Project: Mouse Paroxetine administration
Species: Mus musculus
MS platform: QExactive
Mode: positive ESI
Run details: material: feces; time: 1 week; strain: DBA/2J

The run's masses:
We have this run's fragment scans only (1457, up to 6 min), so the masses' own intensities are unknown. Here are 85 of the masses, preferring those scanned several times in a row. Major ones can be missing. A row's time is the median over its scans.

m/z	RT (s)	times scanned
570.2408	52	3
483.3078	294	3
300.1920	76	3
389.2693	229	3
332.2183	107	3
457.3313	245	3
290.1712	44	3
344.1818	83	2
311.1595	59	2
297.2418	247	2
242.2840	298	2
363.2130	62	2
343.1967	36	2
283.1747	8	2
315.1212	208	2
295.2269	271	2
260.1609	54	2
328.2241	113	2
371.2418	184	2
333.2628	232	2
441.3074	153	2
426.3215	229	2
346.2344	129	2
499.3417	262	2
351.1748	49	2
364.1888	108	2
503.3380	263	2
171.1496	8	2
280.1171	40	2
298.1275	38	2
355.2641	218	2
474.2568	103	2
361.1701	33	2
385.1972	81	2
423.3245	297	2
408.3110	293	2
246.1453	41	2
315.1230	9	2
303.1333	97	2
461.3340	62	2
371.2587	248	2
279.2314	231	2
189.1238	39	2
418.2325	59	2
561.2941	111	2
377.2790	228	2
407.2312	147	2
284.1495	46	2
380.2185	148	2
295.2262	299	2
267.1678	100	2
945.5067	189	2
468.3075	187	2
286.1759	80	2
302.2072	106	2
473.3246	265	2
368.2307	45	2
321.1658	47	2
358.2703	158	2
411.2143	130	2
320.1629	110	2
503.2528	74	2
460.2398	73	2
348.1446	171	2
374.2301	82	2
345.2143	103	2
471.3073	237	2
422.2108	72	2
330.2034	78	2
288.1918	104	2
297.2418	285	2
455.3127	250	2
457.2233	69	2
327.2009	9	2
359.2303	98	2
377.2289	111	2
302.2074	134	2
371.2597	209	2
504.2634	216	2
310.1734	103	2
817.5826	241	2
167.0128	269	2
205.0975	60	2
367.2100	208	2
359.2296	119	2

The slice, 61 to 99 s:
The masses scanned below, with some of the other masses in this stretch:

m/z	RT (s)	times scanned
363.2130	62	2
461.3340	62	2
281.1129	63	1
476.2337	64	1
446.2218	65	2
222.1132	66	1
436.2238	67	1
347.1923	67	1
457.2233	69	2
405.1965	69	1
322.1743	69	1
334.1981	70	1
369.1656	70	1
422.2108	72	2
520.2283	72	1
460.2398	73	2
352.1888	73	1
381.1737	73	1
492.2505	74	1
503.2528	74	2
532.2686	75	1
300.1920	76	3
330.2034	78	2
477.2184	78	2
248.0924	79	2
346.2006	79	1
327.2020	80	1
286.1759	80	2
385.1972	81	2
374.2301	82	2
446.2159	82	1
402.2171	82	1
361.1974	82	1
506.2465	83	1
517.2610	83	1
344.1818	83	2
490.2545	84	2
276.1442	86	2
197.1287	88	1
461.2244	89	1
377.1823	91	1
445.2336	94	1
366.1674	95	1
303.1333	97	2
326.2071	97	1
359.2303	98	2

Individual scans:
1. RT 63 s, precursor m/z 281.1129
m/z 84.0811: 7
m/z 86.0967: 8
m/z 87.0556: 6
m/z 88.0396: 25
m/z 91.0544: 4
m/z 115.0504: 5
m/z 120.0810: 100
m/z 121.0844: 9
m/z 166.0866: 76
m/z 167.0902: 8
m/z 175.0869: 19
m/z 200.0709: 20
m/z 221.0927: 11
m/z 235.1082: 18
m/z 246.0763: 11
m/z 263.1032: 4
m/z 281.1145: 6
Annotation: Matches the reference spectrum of Asp-Phe. Formula C13H16N2O5, ion [M+H]+, structure NC(CC(=O)O)C(O)=NC(Cc1ccccc1)C(=O)O. Class: Organic acids and derivatives / Carboxylic acids and derivatives.
Fragment ions:
- 281.1145: C13H17N2O5+ (precursor)
- 263.1032: C13H15N2O4+ loss of H2O
- 246.0763: C13H12NO4+ loss of H2O + NH3
- 235.1082: C12H15N2O3+ loss of CH2O2
- 221.0927: C11H13N2O3+ loss of C2H4O2
- 200.0709: C12H10NO2+
- 175.0869: C10H11N2O+
- 166.0866: C9H12NO2+
- 91.0544: C7H7+ benzyl/tropylium
- 88.0396: C3H6NO2+

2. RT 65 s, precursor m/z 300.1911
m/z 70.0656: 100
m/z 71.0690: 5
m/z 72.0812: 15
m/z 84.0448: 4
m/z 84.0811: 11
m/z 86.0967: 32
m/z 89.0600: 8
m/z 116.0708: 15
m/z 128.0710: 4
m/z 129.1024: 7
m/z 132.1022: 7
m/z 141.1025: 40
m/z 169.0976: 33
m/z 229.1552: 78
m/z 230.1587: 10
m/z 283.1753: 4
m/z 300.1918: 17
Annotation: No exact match. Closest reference: diprotin A, CCC(C)C(N)C(=O)N1CCCC1C(=O)NC(C(=O)O)C(C)CC ([M+H]+ 342.2387), shifted by -42.0470 (-C3H6). (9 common, 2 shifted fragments) Formula C14H25N3O4, [M+H]+. The link is tentative.
Fragment ions:
- 300.1918: C14H26N3O4+ (precursor)
- 229.1552: C11H21N2O3+ loss of C3H5NO
- 169.0976: C8H13N2O2+
- 141.1025: C7H13N2O+
- 132.1022: C6H14NO2+
- 116.0708: C5H10NO2+
- 86.0967: C5H12N+
- 84.0811: C5H10N+
- 84.0448: C4H6NO+
- 72.0812: C4H10N+
- 70.0656: C4H8N+

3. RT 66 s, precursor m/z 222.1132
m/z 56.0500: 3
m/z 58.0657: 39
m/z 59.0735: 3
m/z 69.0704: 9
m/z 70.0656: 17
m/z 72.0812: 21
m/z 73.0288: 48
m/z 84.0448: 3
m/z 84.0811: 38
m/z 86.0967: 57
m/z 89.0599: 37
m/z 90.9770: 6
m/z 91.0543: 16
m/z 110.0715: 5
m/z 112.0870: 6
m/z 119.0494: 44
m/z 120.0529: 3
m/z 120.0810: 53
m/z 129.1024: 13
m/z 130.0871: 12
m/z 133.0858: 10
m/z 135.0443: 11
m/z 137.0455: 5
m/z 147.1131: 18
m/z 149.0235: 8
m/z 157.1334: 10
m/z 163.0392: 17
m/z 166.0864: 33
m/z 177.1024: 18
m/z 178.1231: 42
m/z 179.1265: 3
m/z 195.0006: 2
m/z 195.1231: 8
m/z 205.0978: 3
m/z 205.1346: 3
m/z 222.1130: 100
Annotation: Ion formula C12H16NO3+; adduct and structure open.
Fragment ions:
- 222.1130: C12H16NO3+ (precursor)
- 178.1231: C11H16NO+ loss of CO2
- 166.0864: C9H12NO2+ loss of C3H4O
- 163.0392: C9H7O3+ loss of C3H9N
- 149.0235: C8H5O3+ loss of C4H11N
- 135.0443: C8H7O2+ loss of C4H9NO
- 130.0871: C6H12NO2+ loss of C6H4O
- 119.0494: C8H7O+
- 91.0543: C7H7+
- 86.0967: C5H12N+
- 84.0811: C5H10N+
- 84.0448: C4H6NO+
- 73.0288: C3H5O2+
- 72.0812: C4H10N+
- 70.0656: C4H8N+
- 69.0704: C5H9+
- 58.0657: C3H8N+
- 56.0500: C3H6N+

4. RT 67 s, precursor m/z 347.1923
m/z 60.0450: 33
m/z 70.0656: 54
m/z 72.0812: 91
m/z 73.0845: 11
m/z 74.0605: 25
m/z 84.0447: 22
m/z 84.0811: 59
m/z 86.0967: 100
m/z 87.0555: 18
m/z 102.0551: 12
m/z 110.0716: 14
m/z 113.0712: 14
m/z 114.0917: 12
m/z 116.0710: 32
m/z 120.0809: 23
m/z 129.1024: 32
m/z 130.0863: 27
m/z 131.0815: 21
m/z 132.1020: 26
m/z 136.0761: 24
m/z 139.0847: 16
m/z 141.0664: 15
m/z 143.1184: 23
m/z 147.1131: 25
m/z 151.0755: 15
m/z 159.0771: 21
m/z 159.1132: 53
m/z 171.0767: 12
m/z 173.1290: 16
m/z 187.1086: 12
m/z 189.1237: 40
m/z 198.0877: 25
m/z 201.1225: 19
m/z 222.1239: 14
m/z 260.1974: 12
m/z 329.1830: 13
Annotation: Ion C14H27N4O6+, likely [M+H]+ of C14H26N4O6; structure open. Likely class: Polypeptides.
Fragment ions:
- 329.1830: C14H25N4O5+ loss of H2O
- 260.1974: C12H26N3O3+ loss of C2HNO3
- 222.1239: C11H16N3O2+
- 201.1225: C9H17N2O3+
- 198.0877: C8H12N3O3+
- 189.1237: C8H17N2O3+
- 187.1086: C8H15N2O3+
- 173.1290: C8H17N2O2+
- 171.0767: C7H11N2O3+
- 159.1132: C7H15N2O2+
- 159.0771: C6H11N2O3+
- 151.0755: C9H11O2+
- 147.1131: C6H15N2O2+
- 143.1184: C7H15N2O+
- 141.0664: C6H9N2O2+
- 136.0761: C8H10NO+
- 132.1020: C6H14NO2+
- 131.0815: C5H11N2O2+
- 130.0863: C6H12NO2+
- 116.0710: C5H10NO2+
- 114.0917: C6H12NO+
- 113.0712: C5H9N2O+
- 110.0716: C5H8N3+
- 102.0551: C4H8NO2+
- 87.0555: C3H7N2O+
- 86.0967: C5H12N+
- 84.0811: C5H10N+
- 84.0447: C4H6NO+
- 74.0605: C3H8NO+
- 72.0812: C4H10N+
- 70.0656: C4H8N+
- 60.0450: C2H6NO+

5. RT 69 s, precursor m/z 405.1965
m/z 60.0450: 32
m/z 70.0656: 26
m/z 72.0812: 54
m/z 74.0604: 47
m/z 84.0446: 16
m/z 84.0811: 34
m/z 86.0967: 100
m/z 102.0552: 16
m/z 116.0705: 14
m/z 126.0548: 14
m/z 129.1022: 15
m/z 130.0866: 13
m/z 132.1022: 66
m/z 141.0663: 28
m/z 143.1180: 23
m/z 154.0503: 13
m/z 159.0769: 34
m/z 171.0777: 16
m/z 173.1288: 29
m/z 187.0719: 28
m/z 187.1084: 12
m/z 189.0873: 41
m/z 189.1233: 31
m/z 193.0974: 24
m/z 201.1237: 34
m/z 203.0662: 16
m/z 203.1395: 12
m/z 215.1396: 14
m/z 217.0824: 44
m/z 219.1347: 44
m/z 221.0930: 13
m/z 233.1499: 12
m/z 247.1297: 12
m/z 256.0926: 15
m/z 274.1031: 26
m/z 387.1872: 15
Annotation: Ion C16H29N4O8+, likely [M+H]+ of C16H28N4O8; structure open. Likely class: Polypeptides.
Fragment ions:
- 387.1872: C16H27N4O7+ loss of H2O
- 274.1031: C10H16N3O6+
- 256.0926: C10H14N3O5+
- 247.1297: C10H19N2O5+
- 233.1499: C10H21N2O4+
- 221.0930: C11H13N2O3+
- 219.1347: C9H19N2O4+
- 217.0824: C8H13N2O5+
- 215.1396: C10H19N2O3+
- 203.1395: C9H19N2O3+
- 203.0662: C7H11N2O5+
- 201.1237: C9H17N2O3+
- 193.0974: C10H13N2O2+
- 189.1233: C8H17N2O3+
- 189.0873: C7H13N2O4+
- 187.1084: C8H15N2O3+
- 187.0719: C7H11N2O4+
- 173.1288: C8H17N2O2+
- 171.0777: C7H11N2O3+
- 159.0769: C6H11N2O3+
- 154.0503: C7H8NO3+
- 143.1180: C7H15N2O+
- 141.0663: C6H9N2O2+
- 132.1022: C6H14NO2+
- 130.0866: C6H12NO2+
- 126.0548: C6H8NO2+
- 116.0705: C5H10NO2+
- 102.0552: C4H8NO2+
- 86.0967: C5H12N+
- 84.0811: C5H10N+
- 84.0446: C4H6NO+
- 74.0604: C3H8NO+
- 72.0812: C4H10N+
- 70.0656: C4H8N+
- 60.0450: C2H6NO+

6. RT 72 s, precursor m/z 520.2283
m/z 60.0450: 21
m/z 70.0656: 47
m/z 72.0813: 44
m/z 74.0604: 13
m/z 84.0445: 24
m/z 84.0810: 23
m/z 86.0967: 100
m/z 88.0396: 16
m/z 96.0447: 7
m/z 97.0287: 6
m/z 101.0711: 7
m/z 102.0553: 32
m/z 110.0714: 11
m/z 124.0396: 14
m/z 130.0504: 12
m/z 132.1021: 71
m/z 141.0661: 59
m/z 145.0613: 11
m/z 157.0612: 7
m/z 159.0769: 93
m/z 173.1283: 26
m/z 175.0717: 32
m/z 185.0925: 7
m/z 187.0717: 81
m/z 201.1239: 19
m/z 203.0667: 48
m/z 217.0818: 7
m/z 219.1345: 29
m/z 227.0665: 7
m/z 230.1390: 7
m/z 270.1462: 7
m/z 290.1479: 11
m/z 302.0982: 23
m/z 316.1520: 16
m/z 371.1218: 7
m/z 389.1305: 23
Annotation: Ion formula probably C20H34N5O11+. This scan alone may not settle the call.
Fragment ions:
- 389.1305: C14H21N4O9+
- 302.0982: C11H16N3O7+
- 270.1462: C12H20N3O4+
- 227.0665: C9H11N2O5+
- 219.1345: C9H19N2O4+
- 217.0818: C8H13N2O5+
- 203.0667: C7H11N2O5+
- 201.1239: C9H17N2O3+
- 187.0717: C7H11N2O4+
- 185.0925: C8H13N2O3+
- 175.0717: C6H11N2O4+
- 173.1283: C8H17N2O2+
- 159.0769: C6H11N2O3+
- 157.0612: C6H9N2O3+
- 145.0613: C5H9N2O3+
- 141.0661: C6H9N2O2+
- 132.1021: C6H14NO2+
- 130.0504: C5H8NO3+
- 124.0396: C6H6NO2+
- 110.0714: C5H8N3+
- 102.0553: C4H8NO2+
- 101.0711: C4H9N2O+
- 97.0287: C5H5O2+
- 96.0447: C5H6NO+
- 88.0396: C3H6NO2+
- 86.0967: C5H12N+
- 84.0810: C5H10N+
- 84.0445: C4H6NO+
- 74.0604: C3H8NO+
- 72.0813: C4H10N+
- 70.0656: C4H8N+
- 60.0450: C2H6NO+

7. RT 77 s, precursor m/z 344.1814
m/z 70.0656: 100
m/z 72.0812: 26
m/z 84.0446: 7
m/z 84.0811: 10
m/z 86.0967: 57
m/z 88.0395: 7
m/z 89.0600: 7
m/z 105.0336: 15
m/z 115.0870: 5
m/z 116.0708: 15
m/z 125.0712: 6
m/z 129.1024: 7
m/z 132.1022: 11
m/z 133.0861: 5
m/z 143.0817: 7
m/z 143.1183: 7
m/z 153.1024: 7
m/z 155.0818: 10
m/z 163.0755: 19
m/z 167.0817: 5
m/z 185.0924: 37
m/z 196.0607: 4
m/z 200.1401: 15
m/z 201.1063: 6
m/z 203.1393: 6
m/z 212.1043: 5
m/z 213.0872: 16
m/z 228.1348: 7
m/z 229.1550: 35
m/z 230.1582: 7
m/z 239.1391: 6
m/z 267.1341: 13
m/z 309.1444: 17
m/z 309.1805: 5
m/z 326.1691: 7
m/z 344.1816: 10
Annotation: Tentatively Asp-Pro-Ile, CCC(C)C(NC(=O)C1CCCN1C(=O)C(N)CC(=O)O)C(=O)O or a related isomer (C15H25N3O6, [M+H]+).
Fragment ions:
- 344.1816: C15H26N3O6+ (precursor)
- 309.1444: C15H21N2O5+ loss of H2O + NH3
- 267.1341: C13H19N2O4+ loss of C2H7NO2
- 239.1391: C12H19N2O3+
- 229.1550: C11H21N2O3+
- 228.1348: C10H18N3O3+
- 213.0872: C9H13N2O4+
- 203.1393: C9H19N2O3+
- 200.1401: C9H18N3O2+
- 196.0607: C9H10NO4+
- 185.0924: C8H13N2O3+
- 167.0817: C8H11N2O2+
- 163.0755: C10H11O2+
- 155.0818: C7H11N2O2+
- 153.1024: C8H13N2O+
- 143.1183: C7H15N2O+
- 143.0817: C6H11N2O2+
- 133.0861: C6H13O3+
- 132.1022: C6H14NO2+
- 125.0712: C6H9N2O+
- 116.0708: C5H10NO2+
- 115.0870: C5H11N2O+
- 105.0336: C7H5O+
- 89.0600: C4H9O2+
- 88.0395: C3H6NO2+
- 86.0967: C5H12N+
- 84.0811: C5H10N+
- 84.0446: C4H6NO+
- 72.0812: C4H10N+
- 70.0656: C4H8N+
Structure candidates for C15H25N3O6 [M+H]+, most likely first:
- Asp-Pro-Ile, CCC(C)C(NC(=O)C1CCCN1C(=O)C(N)CC(=O)O)C(=O)O: 0.24
- Asp-Pro-Leu, CC(C)CC(NC(=O)C1CCCN1C(=O)C(N)CC(=O)O)C(=O)O: 0.16
- none of these: 0.60

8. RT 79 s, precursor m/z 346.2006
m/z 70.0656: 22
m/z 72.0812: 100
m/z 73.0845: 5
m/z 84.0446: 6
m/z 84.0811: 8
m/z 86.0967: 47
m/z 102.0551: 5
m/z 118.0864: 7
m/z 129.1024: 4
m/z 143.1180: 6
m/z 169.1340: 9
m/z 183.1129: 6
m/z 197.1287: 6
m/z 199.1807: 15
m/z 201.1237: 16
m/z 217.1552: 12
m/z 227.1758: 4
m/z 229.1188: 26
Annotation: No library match. No formula scored well. Small ions: 118.0864 C5H12NO2+, 102.0551 C4H8NO2+, 86.0967 C5H12N+, 84.0811 C5H10N+, 84.0446 C4H6NO+, 72.0812 C4H10N+, 70.0656 C4H8N+.

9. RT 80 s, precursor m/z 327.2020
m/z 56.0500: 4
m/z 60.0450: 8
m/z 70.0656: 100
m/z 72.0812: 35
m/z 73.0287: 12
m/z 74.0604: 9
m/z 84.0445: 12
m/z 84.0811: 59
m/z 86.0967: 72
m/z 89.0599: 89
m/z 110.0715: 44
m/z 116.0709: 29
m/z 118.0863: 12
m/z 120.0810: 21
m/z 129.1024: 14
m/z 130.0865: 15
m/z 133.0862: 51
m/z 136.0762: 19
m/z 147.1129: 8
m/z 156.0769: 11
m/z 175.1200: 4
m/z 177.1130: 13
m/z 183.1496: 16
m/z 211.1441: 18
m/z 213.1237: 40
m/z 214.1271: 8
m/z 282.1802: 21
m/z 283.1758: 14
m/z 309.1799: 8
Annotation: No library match. Formula candidates: C15H27N4O4+, score 0.25. Losses from the precursor: CH3NO to 282.1802. Small ions: 147.1129 C6H15N2O2+, 136.0762 C8H10NO+, 118.0863 C5H12NO2+, 116.0709 C5H10NO2+, 89.0599 C4H9O2+, 86.0967 C5H12N+, 84.0811 C5H10N+, 84.0445 C4H6NO+, 74.0604 C3H8NO+, 73.0287 C3H5O2+, 72.0812 C4H10N+, 70.0656 C4H8N+, 60.0450 C2H6NO+.

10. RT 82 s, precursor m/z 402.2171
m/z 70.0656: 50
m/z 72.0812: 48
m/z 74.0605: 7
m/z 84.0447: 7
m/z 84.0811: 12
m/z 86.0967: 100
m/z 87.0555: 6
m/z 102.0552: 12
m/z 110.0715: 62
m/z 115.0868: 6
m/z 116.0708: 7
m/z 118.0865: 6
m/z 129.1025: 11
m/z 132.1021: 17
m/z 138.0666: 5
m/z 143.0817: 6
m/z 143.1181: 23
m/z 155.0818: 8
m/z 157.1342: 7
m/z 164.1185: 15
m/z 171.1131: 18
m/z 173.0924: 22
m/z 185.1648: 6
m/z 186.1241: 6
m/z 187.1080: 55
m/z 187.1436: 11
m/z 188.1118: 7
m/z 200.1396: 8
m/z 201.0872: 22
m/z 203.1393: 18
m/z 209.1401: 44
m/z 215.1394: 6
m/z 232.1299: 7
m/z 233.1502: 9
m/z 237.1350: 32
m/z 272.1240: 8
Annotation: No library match. No formula scored well. Small ions: 157.1342 C8H17N2O+, 118.0865 C5H12NO2+, 116.0708 C5H10NO2+, 115.0868 C5H11N2O+, 102.0552 C4H8NO2+, 87.0555 C3H7N2O+, 86.0967 C5H12N+, 84.0811 C5H10N+, 84.0447 C4H6NO+, 74.0605 C3H8NO+, 72.0812 C4H10N+, 70.0656 C4H8N+.

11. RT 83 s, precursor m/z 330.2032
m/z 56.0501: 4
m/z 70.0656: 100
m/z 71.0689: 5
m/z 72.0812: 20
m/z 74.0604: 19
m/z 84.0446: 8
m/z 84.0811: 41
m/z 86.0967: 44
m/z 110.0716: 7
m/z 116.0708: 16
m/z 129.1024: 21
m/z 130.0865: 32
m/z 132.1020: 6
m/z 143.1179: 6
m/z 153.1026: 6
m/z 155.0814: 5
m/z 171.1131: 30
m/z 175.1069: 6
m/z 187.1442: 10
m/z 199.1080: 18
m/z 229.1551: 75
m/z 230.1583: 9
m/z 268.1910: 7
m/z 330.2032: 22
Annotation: Ion C15H28N3O5+, likely [M+H]+ of C15H27N3O5; structure open.
Fragment ions:
- 330.2032: C15H28N3O5+ (precursor)
- 229.1551: C11H21N2O3+
- 199.1080: C9H15N2O3+
- 187.1442: C9H19N2O2+
- 175.1069: C7H15N2O3+
- 171.1131: C8H15N2O2+
- 155.0814: C7H11N2O2+
- 153.1026: C8H13N2O+
- 143.1179: C7H15N2O+
- 132.1020: C6H14NO2+
- 130.0865: C6H12NO2+
- 116.0708: C5H10NO2+
- 110.0716: C5H8N3+
- 86.0967: C5H12N+
- 84.0811: C5H10N+
- 84.0446: C4H6NO+
- 74.0604: C3H8NO+
- 72.0812: C4H10N+
- 70.0656: C4H8N+
- 56.0501: C3H6N+

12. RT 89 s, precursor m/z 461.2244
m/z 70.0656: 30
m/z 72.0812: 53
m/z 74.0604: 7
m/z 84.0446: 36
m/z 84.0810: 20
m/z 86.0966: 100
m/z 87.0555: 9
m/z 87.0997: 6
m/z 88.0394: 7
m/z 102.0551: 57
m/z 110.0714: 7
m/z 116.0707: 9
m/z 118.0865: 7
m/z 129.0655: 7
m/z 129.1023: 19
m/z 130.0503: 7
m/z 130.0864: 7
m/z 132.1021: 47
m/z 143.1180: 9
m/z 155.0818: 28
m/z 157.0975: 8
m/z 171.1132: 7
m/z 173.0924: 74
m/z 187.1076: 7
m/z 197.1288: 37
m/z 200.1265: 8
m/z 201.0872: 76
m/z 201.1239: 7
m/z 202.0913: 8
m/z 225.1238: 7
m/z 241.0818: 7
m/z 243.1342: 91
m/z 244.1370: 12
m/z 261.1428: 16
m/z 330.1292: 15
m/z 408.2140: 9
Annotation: Ion C19H33N4O9+, likely [M+H]+ of C19H32N4O9; structure open. Likely class: Polypeptides.
Fragment ions:
- 330.1292: C13H20N3O7+
- 243.1342: C11H19N2O4+
- 241.0818: C10H13N2O5+
- 225.1238: C11H17N2O3+
- 201.1239: C9H17N2O3+
- 201.0872: C8H13N2O4+
- 197.1288: C10H17N2O2+
- 187.1076: C8H15N2O3+
- 173.0924: C7H13N2O3+
- 171.1132: C8H15N2O2+
- 157.0975: C7H13N2O2+
- 155.0818: C7H11N2O2+
- 143.1180: C7H15N2O+
- 132.1021: C6H14NO2+
- 130.0864: C6H12NO2+
- 130.0503: C5H8NO3+
- 129.0655: C5H9N2O2+
- 118.0865: C5H12NO2+
- 116.0707: C5H10NO2+
- 110.0714: C5H8N3+
- 102.0551: C4H8NO2+
- 88.0394: C3H6NO2+
- 87.0555: C3H7N2O+
- 86.0966: C5H12N+
- 84.0810: C5H10N+
- 84.0446: C4H6NO+
- 74.0604: C3H8NO+
- 72.0812: C4H10N+
- 70.0656: C4H8N+

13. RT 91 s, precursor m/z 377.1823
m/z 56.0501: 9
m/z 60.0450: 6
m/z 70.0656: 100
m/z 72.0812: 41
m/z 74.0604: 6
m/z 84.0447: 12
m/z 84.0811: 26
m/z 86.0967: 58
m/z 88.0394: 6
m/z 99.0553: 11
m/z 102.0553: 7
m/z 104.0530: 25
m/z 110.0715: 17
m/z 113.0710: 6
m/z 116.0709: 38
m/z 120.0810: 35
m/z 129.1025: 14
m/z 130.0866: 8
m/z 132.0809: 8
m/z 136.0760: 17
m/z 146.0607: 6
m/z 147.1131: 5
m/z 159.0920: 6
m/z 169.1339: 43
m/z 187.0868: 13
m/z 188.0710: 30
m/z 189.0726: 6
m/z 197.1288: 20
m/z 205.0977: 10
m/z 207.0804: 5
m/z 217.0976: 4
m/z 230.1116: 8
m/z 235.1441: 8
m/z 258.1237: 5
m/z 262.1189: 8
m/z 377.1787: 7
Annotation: Ion formula probably C18H25N4O5+. This spectrum alone may not be enough to confirm it.
Fragment ions:
- 377.1787: C18H25N4O5+ (precursor)
- 262.1189: C13H16N3O3+
- 258.1237: C14H16N3O2+
- 235.1441: C13H19N2O2+
- 217.0976: C12H13N2O2+
- 207.0804: C15H11O+
- 205.0977: C11H13N2O2+
- 197.1288: C10H17N2O2+
- 188.0710: C11H10NO2+
- 187.0868: C11H11N2O+
- 169.1339: C9H17N2O+
- 159.0920: C10H11N2+
- 147.1131: C6H15N2O2+
- 146.0607: C9H8NO+
- 136.0760: C8H10NO+
- 132.0809: C9H10N+
- 130.0866: C6H12NO2+
- 116.0709: C5H10NO2+
- 113.0710: C5H9N2O+
- 110.0715: C5H8N3+
- 102.0553: C4H8NO2+
- 99.0553: C4H7N2O+
- 88.0394: C3H6NO2+
- 86.0967: C5H12N+
- 84.0811: C5H10N+
- 84.0447: C4H6NO+
- 74.0604: C3H8NO+
- 72.0812: C4H10N+
- 70.0656: C4H8N+
- 60.0450: C2H6NO+
- 56.0501: C3H6N+
Structure candidates for C18H24N4O5 [M+H]+, most likely first:
- Asn-Pro-Phe, NC(=O)CC(N)C(=O)N1CCCC1C(=O)NC(Cc1ccccc1)C(=O)O: 0.30
- none of these: 0.70

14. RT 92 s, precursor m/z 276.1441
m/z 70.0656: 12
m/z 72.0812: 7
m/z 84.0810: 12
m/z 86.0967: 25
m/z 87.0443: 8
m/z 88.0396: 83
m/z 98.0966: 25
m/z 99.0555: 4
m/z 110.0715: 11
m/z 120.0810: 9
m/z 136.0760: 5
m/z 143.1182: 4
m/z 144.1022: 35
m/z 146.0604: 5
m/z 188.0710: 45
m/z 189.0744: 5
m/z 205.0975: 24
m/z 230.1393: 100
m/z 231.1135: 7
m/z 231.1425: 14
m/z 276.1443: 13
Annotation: Ion C12H22NO6+, likely [M+H]+ of C12H21NO6; structure open. Likely class: Carboxylic acids and derivatives.
Fragment ions:
- 276.1443: C12H22NO6+ (precursor)
- 230.1393: C11H20NO4+ loss of CH2O2
- 188.0710: C11H10NO2+
- 146.0604: C9H8NO+
- 144.1022: C7H14NO2+
- 136.0760: C8H10NO+
- 98.0966: C6H12N+
- 88.0396: C3H6NO2+
- 87.0443: C4H7O2+
- 86.0967: C5H12N+
- 84.0810: C5H10N+
- 72.0812: C4H10N+
- 70.0656: C4H8N+

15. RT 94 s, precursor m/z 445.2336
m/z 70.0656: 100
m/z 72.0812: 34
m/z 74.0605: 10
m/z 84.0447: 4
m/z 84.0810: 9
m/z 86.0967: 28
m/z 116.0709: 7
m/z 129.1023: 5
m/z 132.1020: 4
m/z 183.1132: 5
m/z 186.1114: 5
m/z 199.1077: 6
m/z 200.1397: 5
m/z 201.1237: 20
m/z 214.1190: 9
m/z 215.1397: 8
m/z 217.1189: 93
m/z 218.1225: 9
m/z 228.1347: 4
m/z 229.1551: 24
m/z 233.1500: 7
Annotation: Ion formula probably C24H33N2O6+. This spectrum alone may not be enough to confirm it.
Fragment ions:
- 233.1500: C10H21N2O4+
- 229.1551: C11H21N2O3+
- 217.1189: C9H17N2O4+
- 215.1397: C10H19N2O3+
- 201.1237: C9H17N2O3+
- 199.1077: C9H15N2O3+
- 183.1132: C9H15N2O2+
- 132.1020: C6H14NO2+
- 116.0709: C5H10NO2+
- 86.0967: C5H12N+
- 84.0810: C5H10N+
- 84.0447: C4H6NO+
- 74.0605: C3H8NO+
- 72.0812: C4H10N+
- 70.0656: C4H8N+

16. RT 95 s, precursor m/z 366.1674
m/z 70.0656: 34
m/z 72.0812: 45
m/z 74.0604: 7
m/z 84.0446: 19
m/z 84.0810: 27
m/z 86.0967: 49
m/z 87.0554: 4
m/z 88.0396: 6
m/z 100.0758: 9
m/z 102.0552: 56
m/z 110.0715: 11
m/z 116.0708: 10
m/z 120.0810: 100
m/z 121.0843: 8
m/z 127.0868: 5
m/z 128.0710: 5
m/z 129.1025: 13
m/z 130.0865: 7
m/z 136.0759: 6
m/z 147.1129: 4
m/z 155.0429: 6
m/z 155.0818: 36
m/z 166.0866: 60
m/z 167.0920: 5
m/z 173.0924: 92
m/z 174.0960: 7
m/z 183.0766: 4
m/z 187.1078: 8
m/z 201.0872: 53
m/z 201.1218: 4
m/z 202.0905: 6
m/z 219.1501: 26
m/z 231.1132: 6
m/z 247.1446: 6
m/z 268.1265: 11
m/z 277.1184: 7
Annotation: Tentatively Glu-Ala-Phe, CC(NC(=O)C(N)CCC(=O)O)C(=O)NC(Cc1ccccc1)C(=O)O or a related isomer (C17H23N3O6, [M+H]+).
Fragment ions:
- 277.1184: C14H17N2O4+ loss of C3H7NO2
- 247.1446: C14H19N2O2+
- 231.1132: C13H15N2O2+
- 219.1501: C13H19N2O+
- 201.0872: C8H13N2O4+
- 187.1078: C8H15N2O3+
- 183.0766: C8H11N2O3+
- 173.0924: C7H13N2O3+
- 166.0866: C9H12NO2+
- 155.0818: C7H11N2O2+
- 147.1129: C6H15N2O2+
- 136.0759: C8H10NO+
- 130.0865: C6H12NO2+
- 128.0710: C6H10NO2+
- 127.0868: C6H11N2O+
- 116.0708: C5H10NO2+
- 110.0715: C5H8N3+
- 102.0552: C4H8NO2+
- 100.0758: C5H10NO+
- 88.0396: C3H6NO2+
- 87.0554: C3H7N2O+
- 86.0967: C5H12N+
- 84.0810: C5H10N+
- 84.0446: C4H6NO+
- 74.0604: C3H8NO+
- 72.0812: C4H10N+
- 70.0656: C4H8N+
Structure candidates for C17H23N3O6 [M+H]+, most likely first:
- Glu-Ala-Phe, CC(NC(=O)C(N)CCC(=O)O)C(=O)NC(Cc1ccccc1)C(=O)O: 0.42
- none of these: 0.58

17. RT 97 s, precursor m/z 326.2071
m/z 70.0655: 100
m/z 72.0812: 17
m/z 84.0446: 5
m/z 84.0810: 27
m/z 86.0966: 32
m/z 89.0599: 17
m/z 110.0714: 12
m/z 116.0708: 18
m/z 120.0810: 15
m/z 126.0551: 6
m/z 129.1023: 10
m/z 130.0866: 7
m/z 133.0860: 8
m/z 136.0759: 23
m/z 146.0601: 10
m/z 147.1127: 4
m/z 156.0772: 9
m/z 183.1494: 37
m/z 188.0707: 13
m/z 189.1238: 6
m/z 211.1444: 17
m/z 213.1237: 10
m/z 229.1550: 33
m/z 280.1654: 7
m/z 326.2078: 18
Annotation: Ion C16H28N3O4+, likely [M+H]+ of C16H27N3O4; structure open.
Fragment ions:
- 326.2078: C16H28N3O4+ (precursor)
- 280.1654: C14H22N3O3+ loss of C2H6O
- 229.1550: C11H21N2O3+ loss of C5H7NO
- 213.1237: C10H17N2O3+
- 211.1444: C11H19N2O2+
- 189.1238: C8H17N2O3+
- 183.1494: C10H19N2O+
- 156.0772: C6H10N3O2+
- 147.1127: C6H15N2O2+
- 146.0601: C9H8NO+
- 136.0759: C8H10NO+
- 130.0866: C6H12NO2+
- 126.0551: C6H8NO2+
- 116.0708: C5H10NO2+
- 110.0714: C5H8N3+
- 86.0966: C5H12N+
- 84.0810: C5H10N+
- 84.0446: C4H6NO+
- 72.0812: C4H10N+
- 70.0655: C4H8N+
Structure candidates for C16H27N3O4 [M+H]+, most likely first:
- Pro-Ile-Pro, CCC(C)C(NC(=O)C1CCCN1)C(=O)N1CCCC1C(=O)O: 0.39
- Pro-Leu-Pro, CC(C)CC(NC(=O)C1CCCN1)C(=O)N1CCCC1C(=O)O: 0.07
- Ile-Pro-Pro, CCC(C)C(N)C(=O)N1CCCC1C(=O)N1CCCC1C(=O)O: 0.04
- none of these: 0.50

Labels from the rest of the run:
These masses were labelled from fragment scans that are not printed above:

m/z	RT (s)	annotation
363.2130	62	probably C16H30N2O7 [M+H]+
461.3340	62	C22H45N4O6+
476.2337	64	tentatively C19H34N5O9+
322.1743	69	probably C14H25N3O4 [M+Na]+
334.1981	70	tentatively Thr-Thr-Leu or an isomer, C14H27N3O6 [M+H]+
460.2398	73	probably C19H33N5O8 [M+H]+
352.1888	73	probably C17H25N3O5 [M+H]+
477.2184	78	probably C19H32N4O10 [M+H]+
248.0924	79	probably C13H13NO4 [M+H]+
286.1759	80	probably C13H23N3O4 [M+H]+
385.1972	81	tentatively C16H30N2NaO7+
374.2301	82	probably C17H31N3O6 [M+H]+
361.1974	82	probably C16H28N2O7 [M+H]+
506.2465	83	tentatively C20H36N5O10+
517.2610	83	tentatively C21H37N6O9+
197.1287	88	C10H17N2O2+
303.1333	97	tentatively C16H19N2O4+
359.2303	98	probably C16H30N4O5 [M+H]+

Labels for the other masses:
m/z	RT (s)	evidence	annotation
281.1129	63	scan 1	putatively Asp-Phe, C13H16N2O5 [M+H]+
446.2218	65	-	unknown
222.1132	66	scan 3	C12H16NO3+
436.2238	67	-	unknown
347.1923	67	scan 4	probably C14H26N4O6 [M+H]+
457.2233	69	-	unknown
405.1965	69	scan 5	probably C16H28N4O8 [M+H]+
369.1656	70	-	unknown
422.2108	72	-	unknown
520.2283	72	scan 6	tentatively C20H34N5O11+
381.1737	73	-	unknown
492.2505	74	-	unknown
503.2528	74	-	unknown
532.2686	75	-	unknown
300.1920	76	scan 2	probably C14H25N3O4 [M+H]+
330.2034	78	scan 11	probably C15H27N3O5 [M+H]+
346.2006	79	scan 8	unknown
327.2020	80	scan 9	unknown
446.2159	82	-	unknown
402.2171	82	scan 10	unknown
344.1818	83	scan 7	tentatively Asp-Pro-Ile or an isomer, C15H25N3O6 [M+H]+
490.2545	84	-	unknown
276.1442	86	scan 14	probably C12H21NO6 [M+H]+
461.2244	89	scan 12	probably C19H32N4O9 [M+H]+
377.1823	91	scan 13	tentatively C18H25N4O5+
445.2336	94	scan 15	tentatively C24H33N2O6+
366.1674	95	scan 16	tentatively Glu-Ala-Phe or an isomer, C17H23N3O6 [M+H]+
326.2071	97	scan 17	probably C16H27N3O4 [M+H]+